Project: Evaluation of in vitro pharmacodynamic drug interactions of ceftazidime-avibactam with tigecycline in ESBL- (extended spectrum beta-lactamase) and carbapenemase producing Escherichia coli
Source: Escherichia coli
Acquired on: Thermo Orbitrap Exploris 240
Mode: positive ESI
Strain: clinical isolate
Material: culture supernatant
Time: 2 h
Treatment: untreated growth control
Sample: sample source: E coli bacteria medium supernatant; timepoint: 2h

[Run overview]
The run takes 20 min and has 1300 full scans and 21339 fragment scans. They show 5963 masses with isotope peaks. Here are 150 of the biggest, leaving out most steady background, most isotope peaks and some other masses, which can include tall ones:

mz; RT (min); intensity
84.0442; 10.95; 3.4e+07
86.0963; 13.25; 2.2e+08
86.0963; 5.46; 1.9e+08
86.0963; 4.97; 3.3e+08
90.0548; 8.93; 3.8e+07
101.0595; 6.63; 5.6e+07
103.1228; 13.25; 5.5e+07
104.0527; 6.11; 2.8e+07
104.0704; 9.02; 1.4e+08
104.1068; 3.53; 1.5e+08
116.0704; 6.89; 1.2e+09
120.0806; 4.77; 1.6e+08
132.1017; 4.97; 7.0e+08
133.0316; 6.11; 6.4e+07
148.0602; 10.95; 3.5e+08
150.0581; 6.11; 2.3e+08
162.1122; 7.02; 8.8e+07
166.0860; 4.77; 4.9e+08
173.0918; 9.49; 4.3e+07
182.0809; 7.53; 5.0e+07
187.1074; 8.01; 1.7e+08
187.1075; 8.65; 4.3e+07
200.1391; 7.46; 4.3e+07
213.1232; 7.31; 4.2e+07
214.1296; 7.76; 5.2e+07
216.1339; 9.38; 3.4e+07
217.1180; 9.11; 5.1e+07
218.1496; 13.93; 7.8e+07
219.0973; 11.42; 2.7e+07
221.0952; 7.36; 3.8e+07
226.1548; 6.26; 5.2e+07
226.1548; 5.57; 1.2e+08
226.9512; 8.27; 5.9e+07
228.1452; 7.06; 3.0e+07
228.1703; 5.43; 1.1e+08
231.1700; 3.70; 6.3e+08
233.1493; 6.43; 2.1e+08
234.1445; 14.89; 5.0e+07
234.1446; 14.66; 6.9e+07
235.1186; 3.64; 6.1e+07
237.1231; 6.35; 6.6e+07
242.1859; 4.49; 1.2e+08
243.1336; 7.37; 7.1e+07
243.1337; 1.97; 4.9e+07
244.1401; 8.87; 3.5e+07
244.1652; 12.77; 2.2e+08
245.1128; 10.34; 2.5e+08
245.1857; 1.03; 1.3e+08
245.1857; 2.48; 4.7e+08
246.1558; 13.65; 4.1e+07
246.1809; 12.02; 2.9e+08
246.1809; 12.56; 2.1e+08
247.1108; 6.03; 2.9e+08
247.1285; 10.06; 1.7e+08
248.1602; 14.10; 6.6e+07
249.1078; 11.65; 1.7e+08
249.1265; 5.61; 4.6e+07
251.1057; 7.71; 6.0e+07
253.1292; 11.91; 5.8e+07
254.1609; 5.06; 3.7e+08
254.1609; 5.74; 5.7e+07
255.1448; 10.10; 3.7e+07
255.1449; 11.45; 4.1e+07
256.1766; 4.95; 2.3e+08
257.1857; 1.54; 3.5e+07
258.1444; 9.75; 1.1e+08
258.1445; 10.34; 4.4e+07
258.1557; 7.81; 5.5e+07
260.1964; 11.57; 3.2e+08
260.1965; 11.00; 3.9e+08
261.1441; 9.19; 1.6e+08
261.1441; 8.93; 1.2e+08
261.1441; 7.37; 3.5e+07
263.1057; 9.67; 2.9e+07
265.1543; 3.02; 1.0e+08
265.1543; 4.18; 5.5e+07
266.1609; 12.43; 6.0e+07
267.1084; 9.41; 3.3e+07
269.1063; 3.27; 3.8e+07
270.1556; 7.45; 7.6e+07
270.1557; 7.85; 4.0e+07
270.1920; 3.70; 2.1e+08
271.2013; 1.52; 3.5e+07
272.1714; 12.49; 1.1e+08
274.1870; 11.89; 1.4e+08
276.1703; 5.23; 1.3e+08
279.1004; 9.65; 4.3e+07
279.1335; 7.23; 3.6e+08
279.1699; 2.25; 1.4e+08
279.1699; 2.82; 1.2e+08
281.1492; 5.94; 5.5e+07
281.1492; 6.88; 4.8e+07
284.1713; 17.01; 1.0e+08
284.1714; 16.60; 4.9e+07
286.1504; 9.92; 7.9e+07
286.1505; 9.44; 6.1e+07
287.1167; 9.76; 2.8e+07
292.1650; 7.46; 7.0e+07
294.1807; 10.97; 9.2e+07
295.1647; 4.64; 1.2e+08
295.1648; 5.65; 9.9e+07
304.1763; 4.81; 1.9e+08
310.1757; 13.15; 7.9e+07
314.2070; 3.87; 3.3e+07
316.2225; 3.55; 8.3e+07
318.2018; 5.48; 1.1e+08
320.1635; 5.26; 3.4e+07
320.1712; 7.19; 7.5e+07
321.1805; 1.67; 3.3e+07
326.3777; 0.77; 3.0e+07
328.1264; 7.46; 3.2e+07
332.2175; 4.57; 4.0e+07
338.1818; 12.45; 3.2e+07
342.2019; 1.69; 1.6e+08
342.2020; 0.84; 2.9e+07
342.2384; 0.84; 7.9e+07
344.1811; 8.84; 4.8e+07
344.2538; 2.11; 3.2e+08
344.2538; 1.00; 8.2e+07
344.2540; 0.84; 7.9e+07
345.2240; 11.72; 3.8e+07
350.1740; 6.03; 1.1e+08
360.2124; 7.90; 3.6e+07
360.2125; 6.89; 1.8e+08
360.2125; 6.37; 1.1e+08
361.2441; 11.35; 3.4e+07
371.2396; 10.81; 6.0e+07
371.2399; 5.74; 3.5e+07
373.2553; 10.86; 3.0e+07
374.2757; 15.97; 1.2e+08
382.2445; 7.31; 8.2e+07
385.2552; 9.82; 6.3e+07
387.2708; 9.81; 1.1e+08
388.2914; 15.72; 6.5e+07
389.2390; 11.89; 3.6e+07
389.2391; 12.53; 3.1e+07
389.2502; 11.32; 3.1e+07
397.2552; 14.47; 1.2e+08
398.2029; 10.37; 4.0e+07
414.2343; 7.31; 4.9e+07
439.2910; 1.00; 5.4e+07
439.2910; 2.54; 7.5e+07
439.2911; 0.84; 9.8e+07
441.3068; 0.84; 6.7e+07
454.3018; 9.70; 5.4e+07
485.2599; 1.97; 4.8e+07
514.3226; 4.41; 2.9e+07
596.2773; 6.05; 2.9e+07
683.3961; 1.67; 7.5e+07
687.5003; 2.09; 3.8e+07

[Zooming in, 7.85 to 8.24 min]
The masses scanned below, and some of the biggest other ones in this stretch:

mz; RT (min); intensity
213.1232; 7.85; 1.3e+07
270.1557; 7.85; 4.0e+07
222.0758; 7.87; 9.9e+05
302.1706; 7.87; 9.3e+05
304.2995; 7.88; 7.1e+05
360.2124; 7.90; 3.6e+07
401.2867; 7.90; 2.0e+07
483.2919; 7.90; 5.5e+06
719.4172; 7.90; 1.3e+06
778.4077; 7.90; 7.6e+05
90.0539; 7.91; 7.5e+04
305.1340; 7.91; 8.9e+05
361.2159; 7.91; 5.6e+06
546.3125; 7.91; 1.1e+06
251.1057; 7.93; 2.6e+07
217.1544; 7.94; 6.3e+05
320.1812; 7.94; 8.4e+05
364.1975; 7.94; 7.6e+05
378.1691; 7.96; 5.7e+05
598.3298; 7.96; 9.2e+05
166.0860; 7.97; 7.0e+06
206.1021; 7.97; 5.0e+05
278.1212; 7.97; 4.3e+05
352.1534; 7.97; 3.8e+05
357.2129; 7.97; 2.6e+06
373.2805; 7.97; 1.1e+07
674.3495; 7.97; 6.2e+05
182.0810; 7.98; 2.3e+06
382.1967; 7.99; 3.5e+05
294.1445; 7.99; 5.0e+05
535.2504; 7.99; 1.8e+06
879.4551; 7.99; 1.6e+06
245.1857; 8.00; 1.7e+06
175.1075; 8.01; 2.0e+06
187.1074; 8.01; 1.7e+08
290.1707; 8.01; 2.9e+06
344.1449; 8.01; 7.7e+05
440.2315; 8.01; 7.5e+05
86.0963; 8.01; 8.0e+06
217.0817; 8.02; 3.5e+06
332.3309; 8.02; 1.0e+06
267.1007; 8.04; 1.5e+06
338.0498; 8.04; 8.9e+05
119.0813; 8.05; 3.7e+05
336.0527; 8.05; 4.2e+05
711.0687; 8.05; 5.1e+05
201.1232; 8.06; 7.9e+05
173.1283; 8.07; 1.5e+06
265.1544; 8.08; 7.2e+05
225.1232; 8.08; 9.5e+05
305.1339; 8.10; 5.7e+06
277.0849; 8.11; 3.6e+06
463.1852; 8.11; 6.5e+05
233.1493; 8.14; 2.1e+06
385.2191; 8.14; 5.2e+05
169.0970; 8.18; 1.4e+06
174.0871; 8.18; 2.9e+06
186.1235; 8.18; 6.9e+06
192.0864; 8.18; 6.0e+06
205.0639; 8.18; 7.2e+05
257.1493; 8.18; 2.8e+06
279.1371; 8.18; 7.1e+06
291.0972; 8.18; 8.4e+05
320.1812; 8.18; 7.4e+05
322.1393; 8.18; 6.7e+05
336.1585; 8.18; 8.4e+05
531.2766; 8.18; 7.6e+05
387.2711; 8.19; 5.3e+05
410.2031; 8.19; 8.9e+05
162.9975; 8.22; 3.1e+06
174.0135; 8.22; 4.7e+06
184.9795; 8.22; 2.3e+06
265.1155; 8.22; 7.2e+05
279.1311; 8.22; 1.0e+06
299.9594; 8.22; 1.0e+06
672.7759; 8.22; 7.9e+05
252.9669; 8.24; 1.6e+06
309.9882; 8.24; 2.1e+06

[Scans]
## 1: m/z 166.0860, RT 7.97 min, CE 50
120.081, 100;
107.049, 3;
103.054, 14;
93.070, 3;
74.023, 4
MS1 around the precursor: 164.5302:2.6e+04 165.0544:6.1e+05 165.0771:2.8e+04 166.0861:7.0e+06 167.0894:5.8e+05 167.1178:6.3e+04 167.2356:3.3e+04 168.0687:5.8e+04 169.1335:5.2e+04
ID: Level 2: Phenylalanine | C9H11NO2 | [M+H]+ | O=C(O)C(N)Cc1ccccc1. Belongs to Carboxylic acids and derivatives.
Assigned peaks:
  93.070 C7H9+ loss of C2H3NO2
  103.054 C8H7+ loss of CH5NO2
  107.049 C7H7O+ loss of C2H5NO
  120.081 C8H10N+ loss of CH2O2

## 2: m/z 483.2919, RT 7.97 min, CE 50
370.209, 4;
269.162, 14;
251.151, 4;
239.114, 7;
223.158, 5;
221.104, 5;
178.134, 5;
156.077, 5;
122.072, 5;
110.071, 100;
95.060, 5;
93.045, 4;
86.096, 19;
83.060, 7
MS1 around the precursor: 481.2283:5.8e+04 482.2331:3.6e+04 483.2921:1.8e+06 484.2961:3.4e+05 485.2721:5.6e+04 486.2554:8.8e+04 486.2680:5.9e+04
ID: Ion C22H39N6O6+, likely [M+H]+ of C22H38N6O6; structure open. Class: Polypeptides.
Assigned peaks:
  83.060 C4H7N2+
  86.096 C5H12N+
  95.060 C5H7N2+
  110.071 C5H8N3+
  122.072 C6H8N3+
  156.077 C6H10N3O2+
  178.134 C10H16N3+
  221.104 C10H13N4O2+
  239.114 C10H15N4O3+
  269.162 C14H23NO4+•
  370.209 C16H28N5O5+ loss of C6H11NO

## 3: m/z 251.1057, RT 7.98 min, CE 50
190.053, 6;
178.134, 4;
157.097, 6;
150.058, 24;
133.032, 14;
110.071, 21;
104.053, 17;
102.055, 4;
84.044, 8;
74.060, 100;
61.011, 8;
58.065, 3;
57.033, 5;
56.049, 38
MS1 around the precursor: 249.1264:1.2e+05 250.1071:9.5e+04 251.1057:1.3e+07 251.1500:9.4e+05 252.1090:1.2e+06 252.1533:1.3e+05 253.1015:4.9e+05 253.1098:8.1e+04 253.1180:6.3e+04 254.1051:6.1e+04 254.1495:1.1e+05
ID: [M+H]+ of C9H18N2O4S. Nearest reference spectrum Thr-Met, CSCCC(NC(=O)C(N)C(C)O)C(=O)O; the fit is partial, so an isomer is as likely. Class: Organic acids and derivatives > Carboxylic acids and derivatives.
Assigned peaks:
  56.049 C3H6N+ loss of C6H13NO4S
  57.033 C3H5O+ loss of C6H14N2O3S
  58.065 C3H8N+ loss of C6H11NO4S
  61.011 C2H5S+ loss of C7H14N2O4
  74.060 C3H8NO+ loss of C6H11NO3S
  84.044 C4H6NO+ loss of C5H13NO3S
  102.055 C4H8NO2+ loss of C5H11NO2S
  104.053 C4H10NS+ loss of C5H9NO4
  133.032 C5H9O2S+ loss of C4H10N2O2
  150.058 C5H12NO2S+ loss of C4H7NO2
  157.097 C7H13N2O2+ loss of C2H6O2S
  190.053 C7H12NO3S+ loss of C2H7NO

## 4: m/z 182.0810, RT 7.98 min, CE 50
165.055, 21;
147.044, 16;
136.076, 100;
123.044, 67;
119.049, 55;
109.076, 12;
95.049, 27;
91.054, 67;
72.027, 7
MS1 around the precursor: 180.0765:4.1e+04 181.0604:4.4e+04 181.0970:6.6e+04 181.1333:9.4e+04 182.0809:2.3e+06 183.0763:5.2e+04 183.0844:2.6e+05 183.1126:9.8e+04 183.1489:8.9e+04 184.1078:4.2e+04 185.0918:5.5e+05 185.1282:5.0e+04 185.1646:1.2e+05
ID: Tyrosine, C9H11NO3, [M+H]+, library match (level 2). SMILES NC(Cc1ccc(O)cc1)C(=O)O. Class: Organic acids and derivatives / Carboxylic acids and derivatives.
Assigned peaks:
  91.054 C7H7+ loss of C2H5NO3
  95.049 C6H7O+ loss of C3H5NO2
  119.049 C8H7O+ loss of CH5NO2
  123.044 C7H7O2+ loss of C2H5NO
  136.076 C8H10NO+ loss of CH2O2
  147.044 C9H7O2+ loss of H2O + NH3
  165.055 C9H9O3+ loss of NH3

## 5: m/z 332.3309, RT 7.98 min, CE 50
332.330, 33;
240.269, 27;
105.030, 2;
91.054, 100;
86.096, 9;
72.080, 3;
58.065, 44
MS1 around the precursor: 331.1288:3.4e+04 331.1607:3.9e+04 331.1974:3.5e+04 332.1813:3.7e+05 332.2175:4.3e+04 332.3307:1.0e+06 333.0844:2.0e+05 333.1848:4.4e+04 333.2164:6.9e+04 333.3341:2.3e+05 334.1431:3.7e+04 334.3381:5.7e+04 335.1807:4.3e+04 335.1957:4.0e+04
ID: The ion is C23H42N+. Class: Benzene and substituted derivatives.
Assigned peaks:
  58.065 C3H8N+
  86.096 C5H12N+
  91.054 C7H7+
  240.269 C16H34N+ loss of C7H8
  332.330 C23H42N+ precursor

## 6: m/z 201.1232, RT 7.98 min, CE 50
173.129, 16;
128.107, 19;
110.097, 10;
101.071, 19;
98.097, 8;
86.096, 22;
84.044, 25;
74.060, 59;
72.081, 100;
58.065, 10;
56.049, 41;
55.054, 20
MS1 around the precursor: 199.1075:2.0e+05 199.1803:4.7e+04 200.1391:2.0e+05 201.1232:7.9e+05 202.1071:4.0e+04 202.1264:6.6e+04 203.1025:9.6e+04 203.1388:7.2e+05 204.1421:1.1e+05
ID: The ion is C9H17N2O3+.
Assigned peaks:
  55.054 C4H7+ loss of C5H10N2O3
  56.049 C3H6N+ loss of C6H11NO3
  58.065 C3H8N+ loss of C6H9NO3
  72.081 C4H10N+ loss of C5H7NO3
  74.060 C3H8NO+ loss of C6H9NO2
  84.044 C4H6NO+ loss of C5H11NO2
  86.096 C5H12N+ loss of C4H5NO3
  101.071 C4H9N2O+ loss of C5H8O2
  110.097 C7H12N+ loss of C2H5NO3
  128.107 C7H14NO+ loss of C2H3NO2
  173.129 C8H17N2O2+ loss of CO

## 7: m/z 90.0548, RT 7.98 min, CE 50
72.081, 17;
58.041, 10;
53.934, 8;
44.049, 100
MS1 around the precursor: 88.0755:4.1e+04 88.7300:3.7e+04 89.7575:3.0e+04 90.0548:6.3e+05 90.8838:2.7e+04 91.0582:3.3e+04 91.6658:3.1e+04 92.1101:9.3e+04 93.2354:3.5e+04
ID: The ion is C3H8NO2+.
Ranked candidates for C3H7NO2 [M+H]+:
  Sarcosine, CNCC(=O)O 11%
  Alanine, CC(N)C(=O)O 6%
  beta-Alanine, NCCC(=O)O 6%
  Ethyl carbamate, CCOC(N)=O 3%
  none of these 74%
Assigned peaks:
  44.049 C2H6N+ loss of CH2O2

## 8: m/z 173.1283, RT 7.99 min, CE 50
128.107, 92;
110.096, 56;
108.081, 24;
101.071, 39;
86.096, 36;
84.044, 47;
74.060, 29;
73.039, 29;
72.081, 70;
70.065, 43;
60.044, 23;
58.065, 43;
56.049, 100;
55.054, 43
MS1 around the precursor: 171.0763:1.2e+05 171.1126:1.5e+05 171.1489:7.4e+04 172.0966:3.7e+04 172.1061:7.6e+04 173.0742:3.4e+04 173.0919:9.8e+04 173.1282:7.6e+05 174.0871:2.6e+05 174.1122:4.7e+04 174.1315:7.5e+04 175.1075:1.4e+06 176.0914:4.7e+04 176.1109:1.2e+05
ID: The ion is C8H17N2O2+.
Assigned peaks:
  55.054 C4H7+ loss of C4H10N2O2
  56.049 C3H6N+ loss of C5H11NO2
  58.065 C3H8N+ loss of C5H9NO2
  60.044 C2H6NO+ loss of C6H11NO
  70.065 C4H8N+ loss of C4H9NO2
  72.081 C4H10N+ loss of C4H7NO2
  73.039 C2H5N2O+ loss of C6H12O
  74.060 C3H8NO+ loss of C5H9NO
  84.044 C4H6NO+ loss of C4H11NO
  86.096 C5H12N+ loss of C3H5NO2
  101.071 C4H9N2O+ loss of C4H8O
  108.081 C7H10N+
  110.096 C7H12N+ loss of CH5NO2
  128.107 C7H14NO+ loss of CH3NO

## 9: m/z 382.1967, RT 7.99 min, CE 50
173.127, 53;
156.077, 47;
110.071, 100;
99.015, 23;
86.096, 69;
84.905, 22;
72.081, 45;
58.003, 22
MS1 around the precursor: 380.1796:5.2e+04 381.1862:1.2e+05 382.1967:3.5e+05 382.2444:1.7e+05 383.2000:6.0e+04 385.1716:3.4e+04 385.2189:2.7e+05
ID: Ion C18H28N3O6+, likely [M+H]+ of C18H27N3O6; structure open.
Assigned peaks:
  72.081 C4H10N+
  86.096 C5H12N+
  110.071 C5H8N3+
  156.077 C6H10N3O2+
  173.127 C8H17N2O2+

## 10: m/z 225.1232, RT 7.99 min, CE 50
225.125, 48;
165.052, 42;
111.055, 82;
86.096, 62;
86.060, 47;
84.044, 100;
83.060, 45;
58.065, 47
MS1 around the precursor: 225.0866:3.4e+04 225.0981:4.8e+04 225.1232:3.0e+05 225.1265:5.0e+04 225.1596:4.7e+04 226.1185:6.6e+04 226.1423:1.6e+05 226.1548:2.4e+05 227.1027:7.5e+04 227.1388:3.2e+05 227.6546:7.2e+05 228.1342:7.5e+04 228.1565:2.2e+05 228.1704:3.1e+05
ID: The ion is C11H17N2O3+.
Assigned peaks:
  58.065 C3H8N+ loss of C8H9NO3
  83.060 C4H7N2+ loss of C7H10O3
  84.044 C4H6NO+ loss of C7H11NO2
  86.060 C4H8NO+ loss of C7H9NO2
  86.096 C5H12N+ loss of C6H5NO3
  111.055 C5H7N2O+ loss of C6H10O2
  225.125 C11H17N2O3+ precursor

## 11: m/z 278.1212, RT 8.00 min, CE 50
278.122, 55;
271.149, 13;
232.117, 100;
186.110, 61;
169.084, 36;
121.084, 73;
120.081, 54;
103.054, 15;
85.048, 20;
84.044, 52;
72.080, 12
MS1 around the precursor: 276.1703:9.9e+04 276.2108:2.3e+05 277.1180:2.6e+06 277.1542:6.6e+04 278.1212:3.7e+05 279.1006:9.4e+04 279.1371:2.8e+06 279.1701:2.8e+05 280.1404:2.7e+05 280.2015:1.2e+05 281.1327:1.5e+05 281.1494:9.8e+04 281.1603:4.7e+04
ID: The ion is C14H17N2O4+. What was isolated is the M+1 isotope of that ion.

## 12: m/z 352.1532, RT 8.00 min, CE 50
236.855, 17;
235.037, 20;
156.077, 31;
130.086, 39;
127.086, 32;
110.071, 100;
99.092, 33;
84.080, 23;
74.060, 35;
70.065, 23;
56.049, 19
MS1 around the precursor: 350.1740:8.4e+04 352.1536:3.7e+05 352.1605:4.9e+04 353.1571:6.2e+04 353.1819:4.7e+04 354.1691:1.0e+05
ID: Fragments with one fitting formula: 156.077 C6H10N3O2+, 130.086 C6H12NO2+, 127.086 C6H11N2O+, 110.071 C5H8N3+, 99.092 C5H11N2+, 84.080 C5H10N+, 74.060 C3H8NO+, 70.065 C4H8N+, 56.049 C3H6N+. Tentative formulas, best first: C13H26N3O6S+, score 0.20; C16H23ClN5O2+, score 0.19.

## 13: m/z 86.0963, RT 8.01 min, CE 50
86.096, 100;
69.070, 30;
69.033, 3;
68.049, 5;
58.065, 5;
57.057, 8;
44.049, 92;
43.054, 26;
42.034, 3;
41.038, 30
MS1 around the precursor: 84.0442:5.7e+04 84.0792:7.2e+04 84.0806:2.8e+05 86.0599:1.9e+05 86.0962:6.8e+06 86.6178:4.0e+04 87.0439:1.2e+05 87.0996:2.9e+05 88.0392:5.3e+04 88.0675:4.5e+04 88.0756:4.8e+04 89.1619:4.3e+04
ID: The ion is C5H12N+. May be an in-source fragment.
Assigned peaks:
  41.038 C3H5+ loss of C2H7N
  43.054 C3H7+ loss of C2H5N
  44.049 C2H6N+ loss of C3H6
  58.065 C3H8N+ loss of C2H4
  69.070 C5H9+ loss of NH3
  86.096 C5H12N+ precursor

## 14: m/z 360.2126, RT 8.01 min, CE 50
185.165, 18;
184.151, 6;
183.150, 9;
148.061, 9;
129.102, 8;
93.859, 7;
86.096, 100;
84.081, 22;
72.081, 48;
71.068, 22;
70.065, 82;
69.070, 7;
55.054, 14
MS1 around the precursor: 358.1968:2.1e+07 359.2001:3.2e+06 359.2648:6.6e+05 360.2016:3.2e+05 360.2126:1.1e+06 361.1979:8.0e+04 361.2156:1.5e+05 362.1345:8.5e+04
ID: Ion C16H30N3O6+, likely [M+H]+ of C16H29N3O6; structure open.
Assigned peaks:
  55.054 C4H7+
  69.070 C5H9+
  70.065 C4H8N+
  72.081 C4H10N+
  84.081 C5H10N+
  86.096 C5H12N+
  129.102 C6H13N2O+
  148.061 C5H10NO4+
  185.165 C10H21N2O+ loss of C6H9NO5

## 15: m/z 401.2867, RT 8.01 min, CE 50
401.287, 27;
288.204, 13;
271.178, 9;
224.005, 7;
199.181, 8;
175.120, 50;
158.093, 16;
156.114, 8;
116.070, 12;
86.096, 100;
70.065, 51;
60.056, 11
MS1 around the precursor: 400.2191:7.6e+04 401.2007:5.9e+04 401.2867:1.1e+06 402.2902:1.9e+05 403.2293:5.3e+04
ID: isoleucylleucylarginine, CCC(C)C(N)C(=O)NC(CC(C)C)C(=O)NC(CCCN=C(N)N)C(=O)O or a close isomer (C18H36N6O4, [M+H]+). Class: Polypeptides.
Assigned peaks:
  70.065 C4H8N+
  86.096 C5H12N+
  116.070 C5H10NO2+
  156.114 C7H14N3O+
  158.093 C6H12N3O2+
  199.181 C11H23N2O+
  401.287 C18H37N6O4+ precursor

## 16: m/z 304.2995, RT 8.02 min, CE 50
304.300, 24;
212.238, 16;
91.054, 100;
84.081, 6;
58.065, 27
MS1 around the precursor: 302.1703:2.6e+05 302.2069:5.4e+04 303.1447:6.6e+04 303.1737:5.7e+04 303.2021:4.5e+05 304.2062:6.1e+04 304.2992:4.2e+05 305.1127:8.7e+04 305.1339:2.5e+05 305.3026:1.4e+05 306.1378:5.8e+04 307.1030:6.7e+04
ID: Benzododecinium, CCCCCCCCCCCC[N+](C)(C)Cc1ccccc1 or a close isomer (C21H38N, [M]+). Class: Benzene and substituted derivatives.
Assigned peaks:
  58.065 C3H8N+
  84.081 C5H10N+
  91.054 C7H7+
  212.238 C14H30N+ loss of C7H8
  304.300 C21H38N+ precursor

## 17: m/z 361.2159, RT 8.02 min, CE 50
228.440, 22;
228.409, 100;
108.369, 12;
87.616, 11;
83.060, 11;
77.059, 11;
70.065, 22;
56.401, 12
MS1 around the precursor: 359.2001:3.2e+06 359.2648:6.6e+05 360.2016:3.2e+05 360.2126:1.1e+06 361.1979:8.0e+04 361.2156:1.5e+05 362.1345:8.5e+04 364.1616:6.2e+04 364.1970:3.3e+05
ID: The ion is C16H30N3O6+. What was isolated is the M+1 isotope of that ion.

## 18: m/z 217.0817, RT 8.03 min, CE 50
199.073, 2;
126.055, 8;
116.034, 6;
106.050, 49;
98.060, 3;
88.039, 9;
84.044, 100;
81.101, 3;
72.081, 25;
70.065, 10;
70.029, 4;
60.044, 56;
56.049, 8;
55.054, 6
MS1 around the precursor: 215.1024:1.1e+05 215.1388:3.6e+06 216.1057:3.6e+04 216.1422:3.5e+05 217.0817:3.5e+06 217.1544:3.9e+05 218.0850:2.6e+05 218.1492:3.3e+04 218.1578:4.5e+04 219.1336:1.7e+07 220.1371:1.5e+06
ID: [M+H]+ of C8H12N2O5; a weak lead is O=C1CCC(C(=O)NC(CO)C(=O)O)N1 or something close to it. Class: Carboxylic acids and derivatives.
Ranked candidates:
  O=C1CCC(C(=O)NC(CO)C(=O)O)N1 as [M+H]+ 35%
  H-glu-ser-oh, NC(CCC(=O)O)C(=O)NC(CO)C(=O)O as [M+H-H2O]+ 9%
  none of these 56%
Assigned peaks:
  55.054 C4H7+ loss of C4H6N2O5
  56.049 C3H6N+ loss of C5H7NO5
  60.044 C2H6NO+ loss of C6H7NO4
  70.029 C3H4NO+ loss of C5H9NO4
  70.065 C4H8N+ loss of C4H5NO5
  72.081 C4H10N+ loss of C4H3NO5
  84.044 C4H6NO+ loss of C4H7NO4
  88.039 C3H6NO2+ loss of C5H7NO3
  106.050 C3H8NO3+ loss of C5H5NO2
  116.034 C4H6NO3+ loss of C4H7NO2
  126.055 C6H8NO2+ loss of C2H5NO3

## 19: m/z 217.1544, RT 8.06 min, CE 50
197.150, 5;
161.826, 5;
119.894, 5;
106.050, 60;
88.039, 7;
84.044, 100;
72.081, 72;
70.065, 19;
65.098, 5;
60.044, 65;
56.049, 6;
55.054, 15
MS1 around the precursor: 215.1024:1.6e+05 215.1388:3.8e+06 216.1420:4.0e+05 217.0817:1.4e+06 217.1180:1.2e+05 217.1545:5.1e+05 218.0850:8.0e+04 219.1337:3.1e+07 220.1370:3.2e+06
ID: Ion C10H21N2O3+, likely [M+H]+ of C10H20N2O3; structure open. Class: Carboxylic acids and derivatives. The spectrum may be mixed.
Assigned peaks:
  55.054 C4H7+ loss of C6H14N2O3
  56.049 C3H6N+ loss of C7H15NO3
  60.044 C2H6NO+ loss of C8H15NO2
  70.065 C4H8N+ loss of C6H13NO3
  72.081 C4H10N+ loss of C6H11NO3
  84.044 C4H6NO+ loss of C6H15NO2
  88.039 C3H6NO2+ loss of C7H15NO
  106.050 C3H8NO3+ loss of C7H13N

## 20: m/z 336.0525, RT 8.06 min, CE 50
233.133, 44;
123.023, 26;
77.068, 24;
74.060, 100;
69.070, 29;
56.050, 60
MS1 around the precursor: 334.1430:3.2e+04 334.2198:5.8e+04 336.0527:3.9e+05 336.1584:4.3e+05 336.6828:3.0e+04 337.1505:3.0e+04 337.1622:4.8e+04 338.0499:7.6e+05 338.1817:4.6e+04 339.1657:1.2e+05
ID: Fragments with one fitting formula: 74.060 C3H8NO+, 69.070 C5H9+, 56.050 C3H6N+. The spectrum may be mixed.

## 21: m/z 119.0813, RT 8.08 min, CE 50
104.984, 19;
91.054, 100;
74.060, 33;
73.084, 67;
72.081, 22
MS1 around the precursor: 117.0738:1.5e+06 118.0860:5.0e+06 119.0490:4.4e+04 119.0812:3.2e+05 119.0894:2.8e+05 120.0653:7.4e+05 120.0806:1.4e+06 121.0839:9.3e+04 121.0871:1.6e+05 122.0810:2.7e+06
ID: Ion C4H11N2O2+, likely [M+H]+ of C4H10N2O2; structure open. Some main peaks are unassigned, so the spectrum may be mixed. The spectrum may be mixed.

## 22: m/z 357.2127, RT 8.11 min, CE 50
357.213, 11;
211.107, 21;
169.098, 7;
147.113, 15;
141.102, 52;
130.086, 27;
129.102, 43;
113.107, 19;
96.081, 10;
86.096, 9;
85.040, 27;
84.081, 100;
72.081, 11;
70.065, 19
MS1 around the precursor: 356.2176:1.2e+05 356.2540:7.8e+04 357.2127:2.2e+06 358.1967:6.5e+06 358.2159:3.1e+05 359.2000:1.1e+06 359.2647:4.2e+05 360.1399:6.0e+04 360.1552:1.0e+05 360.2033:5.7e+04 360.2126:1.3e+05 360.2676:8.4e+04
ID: Ion C16H29N4O5+, likely [M+H]+ of C16H28N4O5; structure open.
Ranked candidates for C16H28N4O5 [M+H]+:
  PyroGlu-Val-Lys, CC(C)C(NC(=O)C1CCC(=O)N1)C(=O)NC(CCCCN)C(=O)O 26%
  none of these 74%
Assigned peaks:
  70.065 C4H8N+
  72.081 C4H10N+
  84.081 C5H10N+
  85.040 C3H5N2O+
  86.096 C5H12N+
  96.081 C6H10N+
  113.107 C6H13N2+
  129.102 C6H13N2O+
  130.086 C6H12NO2+
  141.102 C7H13N2O+
  147.113 C6H15N2O2+
  169.098 C8H13N2O2+ loss of C8H16N2O3
  211.107 C10H15N2O3+ loss of C6H14N2O2
  357.213 C16H29N4O5+ precursor

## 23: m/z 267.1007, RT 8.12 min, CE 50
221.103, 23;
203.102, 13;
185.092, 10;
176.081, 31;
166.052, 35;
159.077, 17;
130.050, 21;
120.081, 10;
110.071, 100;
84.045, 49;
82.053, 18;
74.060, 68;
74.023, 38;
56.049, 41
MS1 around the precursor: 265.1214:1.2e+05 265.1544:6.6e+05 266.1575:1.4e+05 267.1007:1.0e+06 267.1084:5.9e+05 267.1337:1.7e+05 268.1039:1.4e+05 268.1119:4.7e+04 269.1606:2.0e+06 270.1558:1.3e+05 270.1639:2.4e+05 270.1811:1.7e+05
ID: Ion C9H19N2O5S+, likely [M+H]+ of C9H18N2O5S; structure open. Class: Carboxylic acids and derivatives.
Assigned peaks:
  56.049 C3H6N+
  74.023 C2H4NO2+ loss of C7H15NO3S
  74.060 C3H8NO+ loss of C6H11NO4S
  84.045 C4H6NO+ loss of C5H13NO4S
  120.081 C8H10N+
  130.050 C5H8NO3+ loss of C4H11NO2S
  159.077 C6H11N2O3+ loss of C3H8O2S
  185.092 C8H13N2O3+
  203.102 C8H15N2O4+ loss of CH4OS

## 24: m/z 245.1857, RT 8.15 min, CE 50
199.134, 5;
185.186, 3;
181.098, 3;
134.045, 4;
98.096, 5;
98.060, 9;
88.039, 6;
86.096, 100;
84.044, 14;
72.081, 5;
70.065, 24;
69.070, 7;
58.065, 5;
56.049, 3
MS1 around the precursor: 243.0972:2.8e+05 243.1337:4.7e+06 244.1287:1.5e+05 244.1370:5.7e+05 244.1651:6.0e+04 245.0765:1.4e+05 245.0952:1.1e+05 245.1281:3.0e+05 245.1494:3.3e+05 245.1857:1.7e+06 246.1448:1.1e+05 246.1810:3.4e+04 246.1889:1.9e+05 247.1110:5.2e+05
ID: [M+H]+ of C12H24N2O3; a weak lead is H-Leu-Ile-OH, CCC(C)C(NC(=O)C(N)CC(C)C)C(=O)O or something close to it. Class: Carboxylic acids and derivatives.
Assigned peaks:
  58.065 C3H8N+ loss of C9H17NO3
  69.070 C5H9+ loss of C7H16N2O3
  70.065 C4H8N+ loss of C8H17NO3
  72.081 C4H10N+ loss of C8H15NO3
  84.044 C4H6NO+ loss of C8H19NO2
  86.096 C5H12N+ loss of C7H13NO3
  88.039 C3H6NO2+ loss of C9H19NO
  98.060 C5H8NO+ loss of C7H17NO2
  98.096 C6H12N+ loss of C6H13NO3

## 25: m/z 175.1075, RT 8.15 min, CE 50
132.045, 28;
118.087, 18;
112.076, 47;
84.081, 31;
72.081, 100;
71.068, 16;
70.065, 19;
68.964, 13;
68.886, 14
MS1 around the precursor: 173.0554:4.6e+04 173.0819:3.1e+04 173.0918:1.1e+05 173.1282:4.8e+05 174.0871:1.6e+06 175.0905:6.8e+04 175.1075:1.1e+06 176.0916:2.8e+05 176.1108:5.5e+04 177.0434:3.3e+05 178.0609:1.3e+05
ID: Ion C7H15N2O3+, likely [M+H]+ of C7H14N2O3; structure open. Class: Carboxylic acids and derivatives.
Ranked candidates for C7H14N2O3 [M+H]+:
  Gly-Val, CC(C)C(NC(=O)CN)C(=O)O 26%
  none of these 74%
Assigned peaks:
  70.065 C4H8N+ loss of C3H7NO3
  72.081 C4H10N+ loss of C3H5NO3
  84.081 C5H10N+ loss of C2H5NO3
  112.076 C6H10NO+ loss of CH5NO2
  118.087 C5H12NO2+ loss of C2H3NO

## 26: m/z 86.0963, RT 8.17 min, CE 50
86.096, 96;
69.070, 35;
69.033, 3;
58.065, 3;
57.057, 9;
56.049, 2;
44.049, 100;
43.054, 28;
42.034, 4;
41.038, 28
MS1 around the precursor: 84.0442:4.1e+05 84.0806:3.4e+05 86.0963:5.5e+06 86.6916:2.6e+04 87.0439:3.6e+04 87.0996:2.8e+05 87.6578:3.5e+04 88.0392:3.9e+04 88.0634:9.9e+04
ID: The ion is C5H12N+. May be an in-source fragment.
Assigned peaks:
  41.038 C3H5+ loss of C2H7N
  42.034 C2H4N+ loss of C3H8
  43.054 C3H7+ loss of C2H5N
  44.049 C2H6N+ loss of C3H6
  69.070 C5H9+ loss of NH3
  86.096 C5H12N+ precursor

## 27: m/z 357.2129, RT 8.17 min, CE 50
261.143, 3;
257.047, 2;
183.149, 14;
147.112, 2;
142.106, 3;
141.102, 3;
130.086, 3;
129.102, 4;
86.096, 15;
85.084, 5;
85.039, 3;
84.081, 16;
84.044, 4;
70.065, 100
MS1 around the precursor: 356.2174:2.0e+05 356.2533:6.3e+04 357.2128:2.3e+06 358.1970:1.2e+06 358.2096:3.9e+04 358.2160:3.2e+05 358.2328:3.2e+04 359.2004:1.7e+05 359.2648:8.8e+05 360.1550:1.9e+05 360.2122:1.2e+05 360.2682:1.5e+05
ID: Ion C16H29N4O5+, likely [M+H]+ of C16H28N4O5; structure open.
Assigned peaks:
  70.065 C4H8N+
  84.081 C5H10N+
  86.096 C5H12N+
  129.102 C6H13N2O+
  183.149 C10H19N2O+ loss of C6H10N2O4

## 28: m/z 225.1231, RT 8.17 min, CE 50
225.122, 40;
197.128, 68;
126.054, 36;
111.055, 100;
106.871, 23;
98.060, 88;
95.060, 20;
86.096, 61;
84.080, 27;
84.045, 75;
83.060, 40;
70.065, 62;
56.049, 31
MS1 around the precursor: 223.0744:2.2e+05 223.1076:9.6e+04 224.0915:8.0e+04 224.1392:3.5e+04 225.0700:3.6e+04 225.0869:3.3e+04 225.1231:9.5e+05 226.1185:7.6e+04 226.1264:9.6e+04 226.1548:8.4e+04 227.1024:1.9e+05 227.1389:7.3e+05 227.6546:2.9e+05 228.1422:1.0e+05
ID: The ion is C11H17N2O3+.
Assigned peaks:
  56.049 C3H6N+ loss of C8H11NO3
  70.065 C4H8N+ loss of C7H9NO3
  83.060 C4H7N2+ loss of C7H10O3
  84.045 C4H6NO+ loss of C7H11NO2
  84.080 C5H10N+ loss of C6H7NO3
  86.096 C5H12N+ loss of C6H5NO3
  95.060 C5H7N2+ loss of C6H10O3
  98.060 C5H8NO+ loss of C6H9NO2
  111.055 C5H7N2O+ loss of C6H10O2
  126.054 C6H8NO2+ loss of C5H9NO
  197.128 C10H17N2O2+ loss of CO
  225.122 C11H17N2O3+ precursor

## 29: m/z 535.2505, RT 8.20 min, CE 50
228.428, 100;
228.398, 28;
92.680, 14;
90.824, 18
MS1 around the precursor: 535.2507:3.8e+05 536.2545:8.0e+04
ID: The ion is C24H35N6O8+. This scan alone may not settle the call. Some main peaks are unassigned, so the spectrum may be mixed.

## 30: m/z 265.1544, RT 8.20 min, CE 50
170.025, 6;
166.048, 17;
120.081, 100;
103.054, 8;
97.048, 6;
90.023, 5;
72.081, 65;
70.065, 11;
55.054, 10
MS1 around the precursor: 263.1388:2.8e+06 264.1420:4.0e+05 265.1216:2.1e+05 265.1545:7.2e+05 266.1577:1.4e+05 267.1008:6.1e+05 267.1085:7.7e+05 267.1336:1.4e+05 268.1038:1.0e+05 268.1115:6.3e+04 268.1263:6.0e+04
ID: Likely Valylphenylalanine, CC(C)C(N)C(=O)NC(Cc1ccccc1)C(=O)O or a close isomer (C14H20N2O3, [M+H]+). Class: Carboxylic acids and derivatives.
Ranked candidates for C14H20N2O3 [M+H]+:
  Valylphenylalanine, CC(C)C(N)C(=O)NC(Cc1ccccc1)C(=O)O 36%
  none of these 64%
Assigned peaks:
  55.054 C4H7+
  70.065 C4H8N+ loss of C10H13NO3
  72.081 C4H10N+ loss of C10H11NO3
  103.054 C8H7+ loss of C6H14N2O3
  120.081 C8H10N+ loss of C6H11NO3

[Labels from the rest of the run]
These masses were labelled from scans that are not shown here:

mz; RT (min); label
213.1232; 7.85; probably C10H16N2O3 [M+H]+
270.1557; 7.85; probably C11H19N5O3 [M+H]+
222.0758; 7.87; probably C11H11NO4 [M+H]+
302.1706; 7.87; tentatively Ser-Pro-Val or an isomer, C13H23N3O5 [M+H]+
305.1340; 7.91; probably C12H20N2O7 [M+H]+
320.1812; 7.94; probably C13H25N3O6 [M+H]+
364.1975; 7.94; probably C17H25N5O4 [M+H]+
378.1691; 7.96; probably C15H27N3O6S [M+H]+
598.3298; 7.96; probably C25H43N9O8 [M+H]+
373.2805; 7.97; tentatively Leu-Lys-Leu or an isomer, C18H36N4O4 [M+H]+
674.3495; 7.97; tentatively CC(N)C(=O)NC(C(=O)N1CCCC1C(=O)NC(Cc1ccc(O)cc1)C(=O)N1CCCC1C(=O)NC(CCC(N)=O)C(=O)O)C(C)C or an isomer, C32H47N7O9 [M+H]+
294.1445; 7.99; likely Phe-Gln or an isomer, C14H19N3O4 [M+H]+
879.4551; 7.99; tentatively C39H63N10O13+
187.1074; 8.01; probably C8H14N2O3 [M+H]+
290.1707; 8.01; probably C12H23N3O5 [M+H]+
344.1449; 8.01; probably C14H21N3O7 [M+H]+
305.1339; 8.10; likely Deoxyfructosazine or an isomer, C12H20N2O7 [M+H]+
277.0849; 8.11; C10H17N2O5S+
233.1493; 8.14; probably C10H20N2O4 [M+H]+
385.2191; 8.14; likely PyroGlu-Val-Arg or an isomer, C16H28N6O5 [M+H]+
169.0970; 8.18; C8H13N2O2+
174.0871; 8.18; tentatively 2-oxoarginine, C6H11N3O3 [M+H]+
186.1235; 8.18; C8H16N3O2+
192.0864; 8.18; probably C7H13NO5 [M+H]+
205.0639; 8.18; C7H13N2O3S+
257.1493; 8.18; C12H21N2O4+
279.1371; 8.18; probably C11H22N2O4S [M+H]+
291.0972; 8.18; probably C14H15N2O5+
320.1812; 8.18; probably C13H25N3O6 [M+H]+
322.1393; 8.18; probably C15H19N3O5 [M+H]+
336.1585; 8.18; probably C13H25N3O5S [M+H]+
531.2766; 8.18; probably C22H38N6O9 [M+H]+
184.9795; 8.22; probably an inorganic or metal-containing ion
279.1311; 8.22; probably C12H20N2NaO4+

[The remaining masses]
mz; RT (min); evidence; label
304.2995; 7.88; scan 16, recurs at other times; Benzododecinium or an isomer, C21H38N [M]+, usually a lab contaminant (perhaps background, or a peak's tail)
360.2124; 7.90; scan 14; probably C16H29N3O6 [M+H]+
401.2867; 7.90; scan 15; isoleucylleucylarginine or an isomer, C18H36N6O4 [M+H]+
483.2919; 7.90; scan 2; probably C22H38N6O6 [M+H]+
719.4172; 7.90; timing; probably [2M+H]+ of the molecule that gives 360.2124 (C16H29N3O6)
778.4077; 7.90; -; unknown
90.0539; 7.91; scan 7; C3H8NO2+
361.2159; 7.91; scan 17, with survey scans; probably an isotope peak of 360.2124
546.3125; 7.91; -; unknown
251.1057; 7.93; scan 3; tentatively Thr-Met or an isomer, C9H18N2O4S [M+H]+
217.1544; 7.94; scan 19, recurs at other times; probably C10H20N2O3 [M+H]+ (the spectrum may be mixed) (perhaps background, or a peak's tail)
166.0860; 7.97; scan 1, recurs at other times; putatively Phenylalanine, C9H11NO2 [M+H]+ (perhaps background, or a peak's tail)
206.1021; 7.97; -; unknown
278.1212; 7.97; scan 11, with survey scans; probably an isotope peak of 277.1179
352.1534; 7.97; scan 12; unknown
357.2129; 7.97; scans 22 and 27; probably C16H28N4O5 [M+H]+
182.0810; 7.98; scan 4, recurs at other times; putatively Tyrosine, C9H11NO3 [M+H]+ (perhaps background, or a peak's tail)
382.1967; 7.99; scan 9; probably C18H27N3O6 [M+H]+
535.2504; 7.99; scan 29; probably C24H35N6O8+ (the spectrum may be mixed)
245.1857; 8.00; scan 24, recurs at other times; tentatively H-Leu-Ile-OH or an isomer, C12H24N2O3 [M+H]+ (perhaps background, or a peak's tail)
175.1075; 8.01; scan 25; probably C7H14N2O3 [M+H]+
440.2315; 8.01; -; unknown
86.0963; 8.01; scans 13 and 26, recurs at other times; C5H12N+ (perhaps background, or a peak's tail)
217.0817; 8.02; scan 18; tentatively O=C1CCC(C(=O)NC(CO)C(=O)O)N1 or an isomer, C8H12N2O5 [M+H]+
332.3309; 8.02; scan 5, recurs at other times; C23H42N+ (perhaps background, or a peak's tail)
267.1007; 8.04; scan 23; probably C9H18N2O5S [M+H]+
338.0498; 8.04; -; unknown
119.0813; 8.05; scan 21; probably C4H10N2O2 [M+H]+ (the spectrum may be mixed)
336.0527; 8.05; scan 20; unknown
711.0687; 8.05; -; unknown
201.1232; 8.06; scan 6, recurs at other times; C9H17N2O3+ (perhaps background, or a peak's tail)
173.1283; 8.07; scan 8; C8H17N2O2+
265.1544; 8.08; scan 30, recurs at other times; likely Valylphenylalanine or an isomer, C14H20N2O3 [M+H]+ (perhaps background, or a peak's tail)
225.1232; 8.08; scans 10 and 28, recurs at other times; C11H17N2O3+ (perhaps background, or a peak's tail)
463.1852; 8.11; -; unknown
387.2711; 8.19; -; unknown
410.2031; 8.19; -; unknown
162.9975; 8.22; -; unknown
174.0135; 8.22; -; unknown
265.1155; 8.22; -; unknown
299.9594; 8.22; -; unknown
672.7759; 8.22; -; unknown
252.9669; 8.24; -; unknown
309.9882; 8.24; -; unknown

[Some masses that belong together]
- At 7.90 min, 2 masses probably come from one molecule, C16H29N3O6: 360.2124 [M+H]+ and 719.4172 [2M+H]+.